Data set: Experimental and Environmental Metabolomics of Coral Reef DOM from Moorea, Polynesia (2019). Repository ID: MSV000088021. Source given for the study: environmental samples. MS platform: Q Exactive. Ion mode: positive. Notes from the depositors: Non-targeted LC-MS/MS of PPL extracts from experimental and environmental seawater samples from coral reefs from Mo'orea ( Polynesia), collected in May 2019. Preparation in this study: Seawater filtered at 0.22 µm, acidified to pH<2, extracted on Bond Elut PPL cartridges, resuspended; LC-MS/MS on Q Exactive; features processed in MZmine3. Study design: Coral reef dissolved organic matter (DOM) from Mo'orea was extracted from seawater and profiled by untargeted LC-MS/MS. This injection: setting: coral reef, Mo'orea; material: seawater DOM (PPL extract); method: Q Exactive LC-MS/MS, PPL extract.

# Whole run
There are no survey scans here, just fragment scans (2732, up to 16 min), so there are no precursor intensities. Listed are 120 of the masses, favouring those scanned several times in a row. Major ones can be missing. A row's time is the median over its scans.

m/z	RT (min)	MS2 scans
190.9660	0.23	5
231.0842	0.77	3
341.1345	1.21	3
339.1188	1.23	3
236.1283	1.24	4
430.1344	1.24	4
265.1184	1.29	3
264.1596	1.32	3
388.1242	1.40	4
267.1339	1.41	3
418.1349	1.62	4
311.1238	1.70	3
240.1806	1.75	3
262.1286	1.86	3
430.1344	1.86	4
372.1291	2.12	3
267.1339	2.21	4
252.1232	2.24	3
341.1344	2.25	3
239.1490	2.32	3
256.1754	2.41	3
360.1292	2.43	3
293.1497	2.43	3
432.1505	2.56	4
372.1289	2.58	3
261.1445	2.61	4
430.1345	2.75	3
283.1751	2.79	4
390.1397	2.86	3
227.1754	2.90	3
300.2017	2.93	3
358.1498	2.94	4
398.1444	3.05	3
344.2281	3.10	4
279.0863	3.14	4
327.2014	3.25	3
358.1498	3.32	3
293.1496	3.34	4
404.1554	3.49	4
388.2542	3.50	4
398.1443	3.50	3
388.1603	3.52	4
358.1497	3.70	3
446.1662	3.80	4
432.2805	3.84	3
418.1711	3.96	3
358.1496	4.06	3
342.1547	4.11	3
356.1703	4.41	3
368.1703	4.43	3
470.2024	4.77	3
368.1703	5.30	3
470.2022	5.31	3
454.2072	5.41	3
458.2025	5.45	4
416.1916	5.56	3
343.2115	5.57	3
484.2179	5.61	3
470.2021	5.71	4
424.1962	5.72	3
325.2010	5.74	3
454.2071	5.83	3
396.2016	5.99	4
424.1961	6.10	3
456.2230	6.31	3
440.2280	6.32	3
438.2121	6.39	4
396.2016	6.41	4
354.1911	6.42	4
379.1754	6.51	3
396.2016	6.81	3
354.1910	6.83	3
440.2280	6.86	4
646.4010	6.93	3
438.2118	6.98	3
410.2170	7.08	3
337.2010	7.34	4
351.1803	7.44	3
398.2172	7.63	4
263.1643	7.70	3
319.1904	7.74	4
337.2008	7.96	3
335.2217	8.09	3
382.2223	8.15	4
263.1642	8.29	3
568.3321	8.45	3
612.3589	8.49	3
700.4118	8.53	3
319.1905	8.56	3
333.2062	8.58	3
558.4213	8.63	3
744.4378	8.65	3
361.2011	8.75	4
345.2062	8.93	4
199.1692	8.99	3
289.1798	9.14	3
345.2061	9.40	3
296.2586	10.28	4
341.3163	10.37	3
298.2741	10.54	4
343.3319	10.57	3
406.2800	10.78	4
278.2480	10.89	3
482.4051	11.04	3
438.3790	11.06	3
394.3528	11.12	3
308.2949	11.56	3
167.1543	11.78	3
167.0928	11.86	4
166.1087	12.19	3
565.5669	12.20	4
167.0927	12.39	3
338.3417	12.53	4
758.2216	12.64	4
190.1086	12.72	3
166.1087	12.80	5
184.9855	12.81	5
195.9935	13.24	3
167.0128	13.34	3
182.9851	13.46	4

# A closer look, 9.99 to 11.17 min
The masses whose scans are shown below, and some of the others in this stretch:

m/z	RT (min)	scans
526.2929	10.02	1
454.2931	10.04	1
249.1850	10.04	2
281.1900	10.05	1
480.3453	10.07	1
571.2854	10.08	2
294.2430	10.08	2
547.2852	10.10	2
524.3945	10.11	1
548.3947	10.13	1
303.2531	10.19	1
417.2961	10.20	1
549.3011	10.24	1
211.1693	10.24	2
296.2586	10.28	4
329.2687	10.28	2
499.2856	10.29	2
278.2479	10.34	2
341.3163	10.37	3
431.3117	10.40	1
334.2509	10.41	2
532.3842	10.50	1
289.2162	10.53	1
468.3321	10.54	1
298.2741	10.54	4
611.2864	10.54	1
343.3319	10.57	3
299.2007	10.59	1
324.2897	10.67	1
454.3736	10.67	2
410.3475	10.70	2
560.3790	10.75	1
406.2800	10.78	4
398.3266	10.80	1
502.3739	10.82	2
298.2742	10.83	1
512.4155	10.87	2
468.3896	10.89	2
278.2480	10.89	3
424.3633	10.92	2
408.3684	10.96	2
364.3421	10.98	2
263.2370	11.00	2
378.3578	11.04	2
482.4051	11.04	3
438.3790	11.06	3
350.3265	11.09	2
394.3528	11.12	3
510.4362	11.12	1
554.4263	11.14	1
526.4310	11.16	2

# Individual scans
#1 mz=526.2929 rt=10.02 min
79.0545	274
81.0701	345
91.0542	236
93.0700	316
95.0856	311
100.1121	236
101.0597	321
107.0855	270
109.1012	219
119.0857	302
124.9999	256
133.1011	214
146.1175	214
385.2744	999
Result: lysophosphatidylethanolamine; LPE 22:6; C27H44NO7P; [M+H]+.
Annotated peaks: 79.0545 C6H7+; 81.0701 C6H9+; 91.0542 C7H7+; 93.0700 C7H9+; 95.0856 C7H11+; 100.1121 C6H14N+; 101.0597 C5H9O2+; 107.0855 C8H11+; 109.1012 C8H13+; 119.0857 C9H11+; 133.1011 C10H13+; 146.1175 C7H16NO2+; 385.2744 C25H37O3+

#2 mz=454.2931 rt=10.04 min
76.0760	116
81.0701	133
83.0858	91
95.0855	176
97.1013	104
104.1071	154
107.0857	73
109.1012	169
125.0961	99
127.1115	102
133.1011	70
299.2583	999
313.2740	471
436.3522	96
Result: Level 3: LPE 16:0 | C21H44NO7P | [M+H]+. Branching and the place of the chain on the backbone are not determined.
Annotated peaks: 76.0760 C3H10NO+; 81.0701 C6H9+; 83.0858 C6H11+; 95.0855 C7H11+; 97.1013 C7H13+; 107.0857 C8H11+; 109.1012 C8H13+; 125.0961 C8H13O+; 127.1115 C8H15O+; 133.1011 C10H13+; 299.2583 C18H35O3+; 313.2740 C19H37O3+

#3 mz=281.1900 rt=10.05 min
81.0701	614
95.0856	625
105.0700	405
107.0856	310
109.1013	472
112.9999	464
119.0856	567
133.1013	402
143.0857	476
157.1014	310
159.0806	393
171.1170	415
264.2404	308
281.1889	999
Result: The ion is C20H25O+. Estimated probability 0.99.
Annotated peaks: 81.0701 C6H9+; 95.0856 C7H11+; 105.0700 C8H9+; 107.0856 C8H11+; 109.1013 C8H13+; 119.0856 C9H11+; 133.1013 C10H13+; 143.0857 C11H11+; 157.1014 C12H13+; 159.0806 C11H11O+; 171.1170 C13H15+; 281.1889 precursor

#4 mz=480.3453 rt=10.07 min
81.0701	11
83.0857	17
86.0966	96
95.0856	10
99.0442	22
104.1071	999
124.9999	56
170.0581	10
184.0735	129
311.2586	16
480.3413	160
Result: The ion is C24H51NO6P+. Estimated probability 1.00. Likely class: Glycerophospholipids.
Annotated peaks: 86.0966 C5H12N+; 104.1071 C5H14NO+; 124.9999 C2H6O4P+; 184.0735 C5H15NO4P+; 480.3413 precursor

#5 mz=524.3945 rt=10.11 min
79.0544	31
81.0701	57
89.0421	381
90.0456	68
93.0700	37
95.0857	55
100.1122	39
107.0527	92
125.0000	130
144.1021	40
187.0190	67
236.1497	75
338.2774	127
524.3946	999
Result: Lipid: LDGTS 20:3 (C30H53NO6, [M+H]+). The chain is known only by its carbons and double bonds.
Annotated peaks: 79.0544 C6H7+; 81.0701 C6H9+; 93.0700 C7H9+; 95.0857 C7H11+; 100.1122 C6H14N+; 144.1021 C7H14NO2+; 236.1497 C10H22NO5+; 524.3946 precursor

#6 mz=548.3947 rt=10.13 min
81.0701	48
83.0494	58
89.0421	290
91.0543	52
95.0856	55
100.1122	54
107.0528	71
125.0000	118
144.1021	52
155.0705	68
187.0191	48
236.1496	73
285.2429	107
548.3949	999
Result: Lipid: LDGTS 22:5 (C32H53NO6, [M+H]+). Double-bond position and branching are not determined.
Annotated peaks: 81.0701 C6H9+; 83.0494 C5H7O+; 91.0543 C7H7+; 95.0856 C7H11+; 100.1122 C6H14N+; 144.1021 C7H14NO2+; 155.0705 C8H11O3+; 236.1496 C10H22NO5+; 285.2429 C17H33O3+; 548.3949 precursor

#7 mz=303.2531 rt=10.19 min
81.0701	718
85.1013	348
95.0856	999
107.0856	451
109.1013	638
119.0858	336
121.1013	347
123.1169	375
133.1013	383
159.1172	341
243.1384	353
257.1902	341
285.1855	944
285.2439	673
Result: Ion C17H35O4+, likely [M+H]+ of C17H34O4; structure open. Estimated probability 0.97.
Annotated peaks: 81.0701 C6H9+; 85.1013 C6H13+; 95.0856 C7H11+; 107.0856 C8H11+; 109.1013 C8H13+; 119.0858 C9H11+; 121.1013 C9H13+; 123.1169 C9H15+; 133.1013 C10H13+; 159.1172 C12H15+

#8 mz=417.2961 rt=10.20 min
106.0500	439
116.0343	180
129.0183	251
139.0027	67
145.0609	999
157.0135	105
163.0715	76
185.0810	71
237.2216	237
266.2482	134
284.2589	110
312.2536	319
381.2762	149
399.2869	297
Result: Ion C21H41N2O6+, likely [M+H]+ of C21H40N2O6; structure open. Estimated probability 0.96. Likely class: Carboxylic acids and derivatives.
Annotated peaks: 106.0500 C3H8NO3+; 116.0343 C4H6NO3+; 129.0183 C5H5O4+; 145.0609 C5H9N2O3+; 157.0135 C6H5O5+; 163.0715 C5H11N2O4+; 185.0810 C9H13O4+; 237.2216 C16H29O+; 266.2482 C17H32NO+; 284.2589 C17H34NO2+; 312.2536 C18H34NO3+; 381.2762 C21H37N2O4+ (2 H2O lost)
Chance of each structure for C21H40N2O6 [M+H]+: CCCCCCCCCCCCCC(O)CC(=O)NCC(=O)NC(CO)C(=O)O (in silico) 15%; CC(C)CCCCCCCCCCC(O)CC(=O)NCC(=O)NC(CO)C(=O)O (in silico) 6%; not listed 79%

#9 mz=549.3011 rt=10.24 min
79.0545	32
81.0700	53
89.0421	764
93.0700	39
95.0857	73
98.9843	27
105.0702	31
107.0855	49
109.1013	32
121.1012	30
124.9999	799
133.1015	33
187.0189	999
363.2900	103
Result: Low-mass fragments fit 95.0857 C7H11+, 81.0700 C6H9+. Ranked ion formulas (unconfirmed): C27H50O7PS+, score 0.12. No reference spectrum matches.

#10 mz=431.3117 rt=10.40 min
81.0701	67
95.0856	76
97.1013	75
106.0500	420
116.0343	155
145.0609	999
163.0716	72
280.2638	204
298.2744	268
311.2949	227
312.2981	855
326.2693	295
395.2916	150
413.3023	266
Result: Ion C22H43N2O6+, likely [M+H]+ of C22H42N2O6; structure open. Estimated probability 1.00. Likely class: Carboxylic acids and derivatives.
Annotated peaks: 81.0701 C6H9+; 95.0856 C7H11+; 97.1013 C7H13+; 106.0500 C3H8NO3+; 116.0343 C4H6NO3+; 145.0609 C5H9N2O3+; 163.0716 C5H11N2O4+; 280.2638 C18H34NO+; 298.2744 C18H36NO2+; 311.2949 C20H39O2+; 326.2693 C19H36NO3+; 395.2916 C22H39N2O4+ (2 H2O lost); 413.3023 C22H41N2O5+ (H2O lost)
Chance of each structure for C22H42N2O6 [M+H]+: N-3-hydroxy-13-methyl-hexadecanoyl glycyl-serine, CC(C)CCCCCCCCCCCC(O)CC(=O)NCC(=O)NC(CO)C(=O)O 12%; CCCCCCCCCCCCCCC(O)CC(=O)NCC(=O)NC(CO)C(=O)O (in silico) 5%; not listed 83%

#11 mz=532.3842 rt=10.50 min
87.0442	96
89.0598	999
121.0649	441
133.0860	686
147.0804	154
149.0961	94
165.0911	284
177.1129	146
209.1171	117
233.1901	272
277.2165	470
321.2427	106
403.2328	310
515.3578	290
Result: The ion is C28H54NO8+. Estimated probability 1.00. Likely class: Benzene and substituted derivatives.
Annotated peaks: 87.0442 C4H7O2+; 121.0649 C8H9O+; 147.0804 C10H11O+; 149.0961 C10H13O+; 165.0911 C10H13O2+; 209.1171 C12H17O3+; 233.1901 C16H25O+; 277.2165 C18H29O2+; 403.2328 C20H35O8+; 515.3578 C28H51O8+ (NH3 lost)

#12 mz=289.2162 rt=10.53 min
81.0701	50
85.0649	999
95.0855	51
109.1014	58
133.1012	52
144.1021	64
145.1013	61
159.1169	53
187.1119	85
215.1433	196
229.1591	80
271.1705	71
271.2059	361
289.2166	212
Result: The ion is C19H29O2+. Estimated probability 1.00.
Annotated peaks: 81.0701 C6H9+; 85.0649 C5H9O+; 95.0855 C7H11+; 109.1014 C8H13+; 133.1012 C10H13+; 145.1013 C11H13+; 159.1169 C12H15+; 187.1119 C13H15O+; 215.1433 C15H19O+ (C4H10O lost); 229.1591 C16H21O+ (C3H8O lost); 271.2059 C19H27O+ (H2O lost); 289.2166 precursor

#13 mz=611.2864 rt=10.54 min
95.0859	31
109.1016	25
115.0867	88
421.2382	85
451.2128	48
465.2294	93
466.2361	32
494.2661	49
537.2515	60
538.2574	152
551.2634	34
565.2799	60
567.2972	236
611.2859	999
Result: Ion C35H39N4O6+, likely [M+H]+ of C35H38N4O6; structure open. Estimated probability 0.97. Likely class: Tetrapyrroles and derivatives.
Annotated peaks: 95.0859 C7H11+; 109.1016 C8H13+; 115.0867 C5H11N2O+; 465.2294 C29H29N4O2+; 565.2799 C34H37N4O4+ (CH2O2 lost); 567.2972 C34H39N4O4+ (CO2 lost); 611.2859 precursor

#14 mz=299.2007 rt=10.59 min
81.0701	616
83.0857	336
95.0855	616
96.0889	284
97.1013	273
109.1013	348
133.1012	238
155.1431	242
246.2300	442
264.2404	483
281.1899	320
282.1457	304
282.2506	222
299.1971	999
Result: Mass differences fit H2O to 281.1899. Low-mass fragments fit 155.1431 C10H19O+, 133.1012 C10H13+, 109.1013 C8H13+, 97.1013 C7H13+, 95.0855 C7H11+, 83.0857 C6H11+, 81.0701 C6H9+. No formula scored well. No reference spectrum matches.

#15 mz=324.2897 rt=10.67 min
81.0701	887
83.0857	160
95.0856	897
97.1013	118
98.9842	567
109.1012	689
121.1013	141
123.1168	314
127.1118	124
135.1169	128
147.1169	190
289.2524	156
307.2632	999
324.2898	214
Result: The ion is C20H38NO2+. Estimated probability 1.00.
Annotated peaks: 81.0701 C6H9+; 83.0857 C6H11+; 95.0856 C7H11+; 97.1013 C7H13+; 109.1012 C8H13+; 121.1013 C9H13+; 123.1168 C9H15+; 127.1118 C8H15O+; 135.1169 C10H15+; 147.1169 C11H15+; 289.2524 C20H33O+ (H2O + NH3 lost); 307.2632 C20H35O2+ (NH3 lost); 324.2898 precursor

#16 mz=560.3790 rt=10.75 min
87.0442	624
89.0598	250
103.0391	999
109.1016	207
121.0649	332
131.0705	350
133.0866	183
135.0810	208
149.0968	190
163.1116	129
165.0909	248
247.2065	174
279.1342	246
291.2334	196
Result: Tentatively CCCCCCCCCc1ccc(OCCOCCOCCOCCOCCOCCOCC(=O)O)cc1 or a related isomer (C29H50O9, [M+NH4]+). A better scan would help confirm this. Estimated probability 0.52.
Annotated peaks: 87.0442 C4H7O2+; 89.0598 C4H9O2+; 103.0391 C4H7O3+; 109.1016 C8H13+; 121.0649 C8H9O+; 131.0705 C6H11O3+; 133.0866 C6H13O3+; 135.0810 C9H11O+; 149.0968 C10H13O+; 163.1116 C11H15O+; 165.0909 C10H13O2+; 247.2065 C17H27O+
Chance of each structure for C29H50O9 [M+NH4]+: CCCCCCCCCc1ccc(OCCOCCOCCOCCOCCOCCOCC(=O)O)cc1 32%; CCC(C)CCC(CC)c1ccc(OCCOCCOCCOCCOCCOCCOCC(=O)O)cc1 7%; not listed 61%

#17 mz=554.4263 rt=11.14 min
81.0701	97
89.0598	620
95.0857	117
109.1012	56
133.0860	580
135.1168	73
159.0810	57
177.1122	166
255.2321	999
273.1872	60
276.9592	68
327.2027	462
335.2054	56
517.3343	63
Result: Tentatively CCCCCCCCCCCCCC(=O)OCCOCCOCCOCCOCCOCCOCCO or a related isomer (C28H56O9, [M+NH4]+). Estimated probability 0.61. Likely class: Fatty Acyls.
Annotated peaks: 81.0701 C6H9+; 89.0598 C4H9O2+; 95.0857 C7H11+; 109.1012 C8H13+; 133.0860 C6H13O3+; 135.1168 C10H15+; 159.0810 C11H11O+; 177.1122 C8H17O4+; 255.2321 C16H31O2+

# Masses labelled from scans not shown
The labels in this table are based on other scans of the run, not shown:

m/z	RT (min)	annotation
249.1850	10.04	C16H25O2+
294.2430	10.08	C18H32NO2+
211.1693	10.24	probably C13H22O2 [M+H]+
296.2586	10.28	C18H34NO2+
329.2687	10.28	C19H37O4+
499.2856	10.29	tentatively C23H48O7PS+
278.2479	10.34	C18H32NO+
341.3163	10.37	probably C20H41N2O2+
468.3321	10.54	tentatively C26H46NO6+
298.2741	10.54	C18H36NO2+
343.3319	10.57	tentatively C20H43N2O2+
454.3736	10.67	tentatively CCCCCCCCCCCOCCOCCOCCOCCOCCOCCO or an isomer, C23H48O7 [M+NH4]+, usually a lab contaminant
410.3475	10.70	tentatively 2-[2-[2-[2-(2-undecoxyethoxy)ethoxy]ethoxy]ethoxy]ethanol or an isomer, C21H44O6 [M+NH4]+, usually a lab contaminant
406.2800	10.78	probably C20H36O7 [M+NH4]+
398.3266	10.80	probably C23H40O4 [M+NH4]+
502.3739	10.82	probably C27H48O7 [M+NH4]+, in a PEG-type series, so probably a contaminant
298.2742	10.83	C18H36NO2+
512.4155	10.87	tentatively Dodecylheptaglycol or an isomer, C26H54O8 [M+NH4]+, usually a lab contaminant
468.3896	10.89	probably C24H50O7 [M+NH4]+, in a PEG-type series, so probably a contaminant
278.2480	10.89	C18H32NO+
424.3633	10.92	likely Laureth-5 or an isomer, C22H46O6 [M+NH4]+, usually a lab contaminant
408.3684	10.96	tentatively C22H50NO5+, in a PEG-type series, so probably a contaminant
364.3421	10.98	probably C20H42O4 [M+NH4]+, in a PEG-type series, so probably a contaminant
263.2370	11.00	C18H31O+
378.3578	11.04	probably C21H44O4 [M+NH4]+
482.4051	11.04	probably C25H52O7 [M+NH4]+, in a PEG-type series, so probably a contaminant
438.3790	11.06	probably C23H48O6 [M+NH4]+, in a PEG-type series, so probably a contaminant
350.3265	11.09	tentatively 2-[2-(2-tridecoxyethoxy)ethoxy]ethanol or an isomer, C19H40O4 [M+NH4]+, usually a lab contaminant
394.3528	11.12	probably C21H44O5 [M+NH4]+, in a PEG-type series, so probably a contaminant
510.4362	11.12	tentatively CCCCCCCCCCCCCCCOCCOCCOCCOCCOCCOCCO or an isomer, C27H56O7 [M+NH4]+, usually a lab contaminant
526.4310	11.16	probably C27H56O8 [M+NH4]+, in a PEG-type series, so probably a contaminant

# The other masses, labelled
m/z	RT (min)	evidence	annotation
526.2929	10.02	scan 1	LPE 22:6, C27H44NO7P [M+H]+
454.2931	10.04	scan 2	LPE 16:0, C21H44NO7P [M+H]+
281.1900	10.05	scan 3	C20H25O+
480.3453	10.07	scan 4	C24H51NO6P+
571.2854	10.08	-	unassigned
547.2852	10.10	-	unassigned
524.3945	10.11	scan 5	LDGTS 20:3, C30H53NO6 [M+H]+
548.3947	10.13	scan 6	LDGTS 22:5, C32H53NO6 [M+H]+
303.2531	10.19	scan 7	probably C17H34O4 [M+H]+
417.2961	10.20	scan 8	probably C21H40N2O6 [M+H]+
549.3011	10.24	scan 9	unassigned
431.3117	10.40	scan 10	probably C22H42N2O6 [M+H]+
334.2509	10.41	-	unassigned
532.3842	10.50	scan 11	C28H54NO8+, in a PEG-type series, so probably a contaminant
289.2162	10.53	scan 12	C19H29O2+
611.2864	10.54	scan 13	probably C35H38N4O6 [M+H]+
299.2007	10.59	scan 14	unassigned
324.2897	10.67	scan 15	C20H38NO2+
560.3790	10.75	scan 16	tentatively CCCCCCCCCc1ccc(OCCOCCOCCOCCOCCOCCOCC(=O)O)cc1 or an isomer, C29H50O9 [M+NH4]+, usually a lab contaminant
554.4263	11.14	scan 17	tentatively CCCCCCCCCCCCCC(=O)OCCOCCOCCOCCOCCOCCOCCO or an isomer, C28H56O9 [M+NH4]+, usually a lab contaminant